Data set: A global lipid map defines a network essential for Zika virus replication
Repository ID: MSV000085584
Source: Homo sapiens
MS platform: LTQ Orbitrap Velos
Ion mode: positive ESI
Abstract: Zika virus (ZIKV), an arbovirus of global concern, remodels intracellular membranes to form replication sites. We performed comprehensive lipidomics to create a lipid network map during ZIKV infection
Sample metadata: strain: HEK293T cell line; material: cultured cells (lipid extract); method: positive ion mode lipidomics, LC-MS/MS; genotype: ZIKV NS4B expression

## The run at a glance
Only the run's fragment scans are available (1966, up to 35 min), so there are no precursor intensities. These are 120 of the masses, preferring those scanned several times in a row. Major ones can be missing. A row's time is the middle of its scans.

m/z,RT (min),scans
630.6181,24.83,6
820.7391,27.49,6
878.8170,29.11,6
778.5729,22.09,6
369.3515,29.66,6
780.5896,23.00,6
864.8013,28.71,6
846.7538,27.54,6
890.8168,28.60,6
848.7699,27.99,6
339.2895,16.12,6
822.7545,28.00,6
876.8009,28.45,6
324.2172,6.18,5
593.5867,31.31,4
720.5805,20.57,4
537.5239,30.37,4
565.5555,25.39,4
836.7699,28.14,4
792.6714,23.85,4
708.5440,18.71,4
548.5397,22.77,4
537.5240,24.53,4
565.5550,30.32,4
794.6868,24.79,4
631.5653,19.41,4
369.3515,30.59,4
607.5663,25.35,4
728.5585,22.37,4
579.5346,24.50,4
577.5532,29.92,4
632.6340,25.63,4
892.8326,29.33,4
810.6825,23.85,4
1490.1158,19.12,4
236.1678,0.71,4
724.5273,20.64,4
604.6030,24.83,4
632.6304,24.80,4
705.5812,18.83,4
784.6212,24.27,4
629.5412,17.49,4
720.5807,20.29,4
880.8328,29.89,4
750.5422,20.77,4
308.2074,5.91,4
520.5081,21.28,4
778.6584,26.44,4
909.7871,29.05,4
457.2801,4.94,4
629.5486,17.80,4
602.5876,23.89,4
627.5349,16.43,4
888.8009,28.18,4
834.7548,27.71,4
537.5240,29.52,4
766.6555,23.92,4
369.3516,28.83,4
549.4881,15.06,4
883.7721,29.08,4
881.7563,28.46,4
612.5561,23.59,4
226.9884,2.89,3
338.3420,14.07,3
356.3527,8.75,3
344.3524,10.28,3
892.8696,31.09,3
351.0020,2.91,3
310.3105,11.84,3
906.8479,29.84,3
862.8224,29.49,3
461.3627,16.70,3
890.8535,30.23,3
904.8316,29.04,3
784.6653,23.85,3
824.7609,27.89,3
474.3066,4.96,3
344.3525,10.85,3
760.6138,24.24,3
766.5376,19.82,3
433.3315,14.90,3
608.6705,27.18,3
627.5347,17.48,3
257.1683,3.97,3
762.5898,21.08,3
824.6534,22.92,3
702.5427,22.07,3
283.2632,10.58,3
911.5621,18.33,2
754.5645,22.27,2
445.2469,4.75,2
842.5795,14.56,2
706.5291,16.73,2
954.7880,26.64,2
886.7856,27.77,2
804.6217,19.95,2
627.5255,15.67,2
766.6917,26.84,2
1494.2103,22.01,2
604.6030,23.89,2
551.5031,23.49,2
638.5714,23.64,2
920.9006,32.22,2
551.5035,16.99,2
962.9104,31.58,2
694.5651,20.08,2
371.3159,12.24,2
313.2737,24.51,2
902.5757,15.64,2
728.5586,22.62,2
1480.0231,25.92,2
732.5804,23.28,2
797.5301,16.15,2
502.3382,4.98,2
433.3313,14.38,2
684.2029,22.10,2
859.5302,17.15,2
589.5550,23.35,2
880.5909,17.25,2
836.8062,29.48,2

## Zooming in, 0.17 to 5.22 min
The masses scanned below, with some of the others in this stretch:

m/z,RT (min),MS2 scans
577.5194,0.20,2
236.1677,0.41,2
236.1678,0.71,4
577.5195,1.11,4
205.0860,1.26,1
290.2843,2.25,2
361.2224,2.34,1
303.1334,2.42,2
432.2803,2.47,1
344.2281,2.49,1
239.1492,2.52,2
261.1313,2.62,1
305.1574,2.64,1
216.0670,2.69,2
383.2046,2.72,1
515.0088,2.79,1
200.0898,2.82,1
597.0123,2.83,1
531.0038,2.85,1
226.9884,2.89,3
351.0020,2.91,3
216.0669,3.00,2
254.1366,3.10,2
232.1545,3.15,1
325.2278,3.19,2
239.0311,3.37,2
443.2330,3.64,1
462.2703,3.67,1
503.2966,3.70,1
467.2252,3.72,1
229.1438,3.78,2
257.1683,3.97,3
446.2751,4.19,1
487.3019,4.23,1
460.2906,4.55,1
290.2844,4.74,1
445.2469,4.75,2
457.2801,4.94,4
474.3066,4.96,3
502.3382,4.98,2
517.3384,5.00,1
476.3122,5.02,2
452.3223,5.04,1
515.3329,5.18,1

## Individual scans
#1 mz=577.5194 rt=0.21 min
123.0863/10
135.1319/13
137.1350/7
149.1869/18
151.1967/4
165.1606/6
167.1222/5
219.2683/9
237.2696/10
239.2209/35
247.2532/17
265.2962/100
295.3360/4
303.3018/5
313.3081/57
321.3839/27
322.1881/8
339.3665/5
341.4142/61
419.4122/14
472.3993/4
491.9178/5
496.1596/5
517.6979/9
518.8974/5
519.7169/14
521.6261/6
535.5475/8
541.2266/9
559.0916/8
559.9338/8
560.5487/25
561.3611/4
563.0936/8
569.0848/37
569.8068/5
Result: Ion formula C37H69O4+; adduct and structure open. This scan alone may not settle the call.

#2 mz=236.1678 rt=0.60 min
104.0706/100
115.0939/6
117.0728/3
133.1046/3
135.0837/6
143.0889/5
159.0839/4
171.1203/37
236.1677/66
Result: Formula candidates: C11H26NO2S+ 0.89. Top candidate: [M+H]+ of C11H25NO2S. Assuming C11H26NO2S+: assigned ions: 171.1203 C10H19S+, 143.0889 C8H15S+, 135.0837 C6H15OS+, 104.0706 C4H10NO2+. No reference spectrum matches.

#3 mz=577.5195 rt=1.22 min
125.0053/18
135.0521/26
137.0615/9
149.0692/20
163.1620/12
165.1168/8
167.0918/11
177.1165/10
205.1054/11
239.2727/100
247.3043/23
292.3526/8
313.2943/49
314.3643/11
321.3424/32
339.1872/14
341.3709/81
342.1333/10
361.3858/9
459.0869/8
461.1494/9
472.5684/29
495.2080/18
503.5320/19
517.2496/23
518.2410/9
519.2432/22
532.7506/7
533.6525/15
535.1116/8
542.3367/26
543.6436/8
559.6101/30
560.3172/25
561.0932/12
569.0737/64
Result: Ion formula C37H69O4+; adduct and structure open. This scan alone may not settle the call.

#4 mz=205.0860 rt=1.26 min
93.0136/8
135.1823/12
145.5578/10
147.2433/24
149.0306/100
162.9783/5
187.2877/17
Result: Likely inorganic or metal-containing ion. This scan alone may not settle the call.

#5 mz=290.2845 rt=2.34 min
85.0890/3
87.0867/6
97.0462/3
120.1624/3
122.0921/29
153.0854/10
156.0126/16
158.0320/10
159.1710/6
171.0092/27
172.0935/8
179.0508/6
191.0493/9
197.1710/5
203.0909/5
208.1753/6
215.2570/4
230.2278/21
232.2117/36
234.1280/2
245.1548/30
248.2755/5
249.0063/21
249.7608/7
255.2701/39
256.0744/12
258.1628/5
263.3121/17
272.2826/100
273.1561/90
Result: Ion formula probably C20H36N+. Much of the strong signal is not assigned to this ion.

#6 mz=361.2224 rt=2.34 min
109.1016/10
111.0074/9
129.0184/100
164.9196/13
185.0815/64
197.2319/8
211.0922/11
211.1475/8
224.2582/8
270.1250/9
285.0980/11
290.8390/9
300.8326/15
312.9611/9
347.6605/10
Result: Small ions: 129.0184 C5H5O4+, 111.0074 C5H3O3+, 109.1016 C8H13+. Formula: undetermined. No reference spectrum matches.

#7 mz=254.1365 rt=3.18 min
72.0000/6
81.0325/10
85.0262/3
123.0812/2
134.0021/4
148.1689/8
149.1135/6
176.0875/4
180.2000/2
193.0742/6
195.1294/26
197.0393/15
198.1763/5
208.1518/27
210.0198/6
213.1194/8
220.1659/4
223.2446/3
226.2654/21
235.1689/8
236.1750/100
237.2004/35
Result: Ion formula probably C11H21NNaO4+. This ion alone may not settle the call. Much of the strong signal is not assigned to this ion.

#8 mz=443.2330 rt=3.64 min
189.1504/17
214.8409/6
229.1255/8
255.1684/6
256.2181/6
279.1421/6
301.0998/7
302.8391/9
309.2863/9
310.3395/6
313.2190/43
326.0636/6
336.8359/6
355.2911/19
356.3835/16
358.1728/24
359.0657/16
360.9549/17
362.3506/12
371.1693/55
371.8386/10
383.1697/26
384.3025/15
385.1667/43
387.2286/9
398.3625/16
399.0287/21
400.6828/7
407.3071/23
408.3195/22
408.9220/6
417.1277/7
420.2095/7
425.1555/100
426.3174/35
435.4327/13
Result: Ion formula probably C28H31N2O3+.

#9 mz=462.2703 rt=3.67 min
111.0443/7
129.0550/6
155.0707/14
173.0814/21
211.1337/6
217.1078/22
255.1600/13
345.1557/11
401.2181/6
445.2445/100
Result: Likely formula C22H36O9 ([M+NH4]+, ion C22H40NO9+).
Peak formulas, by exact mass:
445.2445 = C22H37O9+ (loss of NH3)
401.2181 = C20H33O8+ (loss of C2H7NO)
345.1557 = C16H25O8+
255.1600 = C14H23O4+
217.1078 = C10H17O5+
211.1337 = C12H19O3+
173.0814 = C8H13O4+
155.0707 = C8H11O3+
129.0550 = C6H9O3+
111.0443 = C6H7O2+

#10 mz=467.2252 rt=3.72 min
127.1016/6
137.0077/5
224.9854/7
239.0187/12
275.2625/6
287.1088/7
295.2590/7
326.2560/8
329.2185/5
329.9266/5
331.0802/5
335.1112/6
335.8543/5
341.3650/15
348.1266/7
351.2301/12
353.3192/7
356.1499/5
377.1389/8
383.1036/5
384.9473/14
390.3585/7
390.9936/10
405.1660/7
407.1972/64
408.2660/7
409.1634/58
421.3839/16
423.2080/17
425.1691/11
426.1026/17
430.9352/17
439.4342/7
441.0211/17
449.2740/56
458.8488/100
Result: Comes out with scan 9, and together they fit one molecule, C22H36O9, as [M+NH4]+ there and [M+Na]+ here. So this ion is probably C22H36NaO9+.

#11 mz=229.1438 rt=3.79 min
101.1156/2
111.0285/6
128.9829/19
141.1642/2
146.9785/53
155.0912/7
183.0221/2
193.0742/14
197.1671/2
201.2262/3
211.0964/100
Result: Ion formula probably C12H21O4+. This scan alone may not settle the call. Much of the strong signal is not assigned to this ion.

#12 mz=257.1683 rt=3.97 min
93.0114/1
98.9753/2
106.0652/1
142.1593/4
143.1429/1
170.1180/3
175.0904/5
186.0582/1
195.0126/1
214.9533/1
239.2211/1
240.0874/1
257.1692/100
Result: Small ions: 143.1429 C9H19O+, 142.1593 C9H20N+. Formula: undetermined. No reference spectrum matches.

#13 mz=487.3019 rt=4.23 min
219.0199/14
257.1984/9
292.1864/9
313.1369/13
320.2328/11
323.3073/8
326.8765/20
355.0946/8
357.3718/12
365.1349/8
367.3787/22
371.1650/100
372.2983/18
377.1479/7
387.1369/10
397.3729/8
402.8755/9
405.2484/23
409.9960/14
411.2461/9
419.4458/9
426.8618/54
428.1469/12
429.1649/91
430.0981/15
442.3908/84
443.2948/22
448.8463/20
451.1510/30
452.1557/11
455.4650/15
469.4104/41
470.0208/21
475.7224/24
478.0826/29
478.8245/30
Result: Ion formula probably C24H43N2O8+. This ion alone may not settle the call. Much of the strong signal is not assigned to this ion.

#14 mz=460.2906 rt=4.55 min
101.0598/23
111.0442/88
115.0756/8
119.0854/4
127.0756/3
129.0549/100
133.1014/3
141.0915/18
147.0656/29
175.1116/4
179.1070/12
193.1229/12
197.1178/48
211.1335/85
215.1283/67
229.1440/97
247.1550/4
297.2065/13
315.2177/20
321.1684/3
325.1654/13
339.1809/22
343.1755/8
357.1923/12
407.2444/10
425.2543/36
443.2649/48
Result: [M+NH4]+ of C23H38O8; a weak lead is CC1(C)COC(=O)CCCCC(=O)OCCCCCCOC(=O)CCCCC(=O)OC1 or something close to it.
Peak formulas, by exact mass:
443.2649 = C23H39O8+ (loss of NH3)
425.2543 = C23H37O7+ (loss of H2O + NH3)
407.2444 = C23H35O6+ (loss of 2 H2O + NH3)
357.1923 = C18H29O7+
343.1755 = C17H27O7+
315.2177 = C17H31O5+
297.2065 = C17H29O4+
247.1550 = C12H23O5+
229.1440 = C12H21O4+
215.1283 = C11H19O4+
211.1335 = C12H19O3+
197.1178 = C11H17O3+
193.1229 = C12H17O2+
179.1070 = C11H15O2+
175.1116 = C12H15O+
147.0656 = C6H11O4+
141.0915 = C8H13O2+
129.0549 = C6H9O3+
115.0756 = C6H11O2+
111.0442 = C6H7O2+
101.0598 = C5H9O2+
Structure candidates for C23H38O8 [M+NH4]+, most likely first:
CC1(C)COC(=O)CCCCC(=O)OCCCCCCOC(=O)CCCCC(=O)OC1, p=28%
CC1(C)CCOC(=O)CCCCC(=O)OCC(C)(C)COC(=O)CCCCC(=O)OC1 (in silico), p=6%
none of these, p=66%

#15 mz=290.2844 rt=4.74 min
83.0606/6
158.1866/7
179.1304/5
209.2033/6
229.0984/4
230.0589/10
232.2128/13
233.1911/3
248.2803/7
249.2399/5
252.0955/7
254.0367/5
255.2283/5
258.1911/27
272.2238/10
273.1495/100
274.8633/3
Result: Ion formula probably C20H36N+. This scan alone may not settle the call. Much of the strong signal is not assigned to this ion.

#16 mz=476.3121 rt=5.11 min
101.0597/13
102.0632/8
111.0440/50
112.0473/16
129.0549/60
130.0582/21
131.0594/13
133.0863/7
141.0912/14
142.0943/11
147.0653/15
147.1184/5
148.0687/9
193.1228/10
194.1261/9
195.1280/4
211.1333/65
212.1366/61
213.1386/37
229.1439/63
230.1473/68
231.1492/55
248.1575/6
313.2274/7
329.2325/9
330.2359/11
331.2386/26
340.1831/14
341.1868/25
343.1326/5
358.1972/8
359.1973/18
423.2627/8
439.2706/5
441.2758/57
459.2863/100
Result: Ion formula probably C24H44NO8+. What was isolated is the M+2 isotope of that ion.

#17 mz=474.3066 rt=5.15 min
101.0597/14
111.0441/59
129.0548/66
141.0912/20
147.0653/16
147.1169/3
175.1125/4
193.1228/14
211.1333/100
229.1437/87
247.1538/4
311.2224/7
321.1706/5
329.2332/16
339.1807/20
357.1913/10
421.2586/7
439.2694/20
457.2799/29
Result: Ion formula C24H44NO8+; adduct and structure open.
Peak formulas, by exact mass:
457.2799 = C24H41O8+ (loss of NH3)
439.2694 = C24H39O7+ (loss of H2O + NH3)
421.2586 = C24H37O6+ (loss of 2 H2O + NH3)
357.1913 = C18H29O7+
329.2332 = C18H33O5+
311.2224 = C18H31O4+
247.1538 = C12H23O5+
229.1437 = C12H21O4+
211.1333 = C12H19O3+
193.1228 = C12H17O2+
175.1125 = C12H15O+
147.0653 = C6H11O4+
141.0912 = C8H13O2+
129.0548 = C6H9O3+
111.0441 = C6H7O2+
101.0597 = C5H9O2+

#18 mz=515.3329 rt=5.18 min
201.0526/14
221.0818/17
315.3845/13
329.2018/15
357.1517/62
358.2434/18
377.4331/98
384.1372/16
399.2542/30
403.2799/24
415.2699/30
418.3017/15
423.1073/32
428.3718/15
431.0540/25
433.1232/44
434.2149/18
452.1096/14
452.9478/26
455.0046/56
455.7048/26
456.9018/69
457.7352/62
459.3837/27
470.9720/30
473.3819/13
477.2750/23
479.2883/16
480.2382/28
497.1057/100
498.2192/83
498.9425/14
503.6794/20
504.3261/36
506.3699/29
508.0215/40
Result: Ion formula C26H47N2O8+; adduct and structure open. This ion alone may not settle the call. Much of the strong signal is not assigned to this ion.

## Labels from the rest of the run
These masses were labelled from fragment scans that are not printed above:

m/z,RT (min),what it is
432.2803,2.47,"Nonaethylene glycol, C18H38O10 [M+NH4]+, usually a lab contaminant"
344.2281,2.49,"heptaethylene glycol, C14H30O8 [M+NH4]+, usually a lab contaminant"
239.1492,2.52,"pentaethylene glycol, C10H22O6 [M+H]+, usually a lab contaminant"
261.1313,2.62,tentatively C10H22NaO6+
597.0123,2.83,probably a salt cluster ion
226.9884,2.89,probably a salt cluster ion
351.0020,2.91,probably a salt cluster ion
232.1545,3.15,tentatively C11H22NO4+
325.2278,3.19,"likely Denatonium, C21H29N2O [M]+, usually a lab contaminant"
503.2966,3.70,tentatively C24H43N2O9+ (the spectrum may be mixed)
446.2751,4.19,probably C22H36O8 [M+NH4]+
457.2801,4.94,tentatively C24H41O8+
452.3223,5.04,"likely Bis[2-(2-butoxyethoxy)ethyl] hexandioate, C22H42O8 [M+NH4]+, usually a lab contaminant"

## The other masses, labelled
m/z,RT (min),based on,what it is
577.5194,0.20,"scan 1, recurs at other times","probably C37H69O4+ (perhaps background, or a peak's tail)"
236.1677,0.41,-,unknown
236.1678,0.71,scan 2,unknown
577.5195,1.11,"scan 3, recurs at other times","probably C37H69O4+ (perhaps background, or a peak's tail)"
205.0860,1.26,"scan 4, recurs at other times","probably an inorganic or metal-containing ion (perhaps background, or a peak's tail)"
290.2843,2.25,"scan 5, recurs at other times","tentatively C20H36N+ (the spectrum may be mixed) (perhaps background, or a peak's tail)"
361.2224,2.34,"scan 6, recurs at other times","unknown (perhaps background, or a peak's tail)"
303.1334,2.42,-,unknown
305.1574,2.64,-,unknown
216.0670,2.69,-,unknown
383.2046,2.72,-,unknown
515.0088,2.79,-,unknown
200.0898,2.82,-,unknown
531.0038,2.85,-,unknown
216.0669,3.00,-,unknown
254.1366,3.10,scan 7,tentatively C11H21NNaO4+ (the spectrum may be mixed)
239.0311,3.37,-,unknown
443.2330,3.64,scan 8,tentatively C28H31N2O3+
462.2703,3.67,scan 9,probably C22H36O9 [M+NH4]+
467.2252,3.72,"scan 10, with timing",probably [M+Na]+ of the molecule that gives 462.2703 (C22H36O9)
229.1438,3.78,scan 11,tentatively C12H21O4+ (the spectrum may be mixed)
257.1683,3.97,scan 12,unknown
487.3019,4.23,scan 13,tentatively C24H43N2O8+ (the spectrum may be mixed)
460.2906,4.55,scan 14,"tentatively CC1(C)COC(=O)CCCCC(=O)OCCCCCCOC(=O)CCCCC(=O)OC1 or an isomer, C23H38O8 [M+NH4]+, usually a lab contaminant"
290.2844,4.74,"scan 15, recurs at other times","tentatively C20H36N+ (the spectrum may be mixed) (perhaps background, or a peak's tail)"
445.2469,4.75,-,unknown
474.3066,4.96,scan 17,C24H44NO8+
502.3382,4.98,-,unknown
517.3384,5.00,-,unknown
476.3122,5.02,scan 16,perhaps an isotope peak of C24H44NO8+
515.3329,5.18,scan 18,probably C26H47N2O8+ (the spectrum may be mixed)

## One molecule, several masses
- At 3.67 min, 2 masses probably come from one molecule, C22H36O9: 462.2703 [M+NH4]+ and 467.2252 [M+Na]+.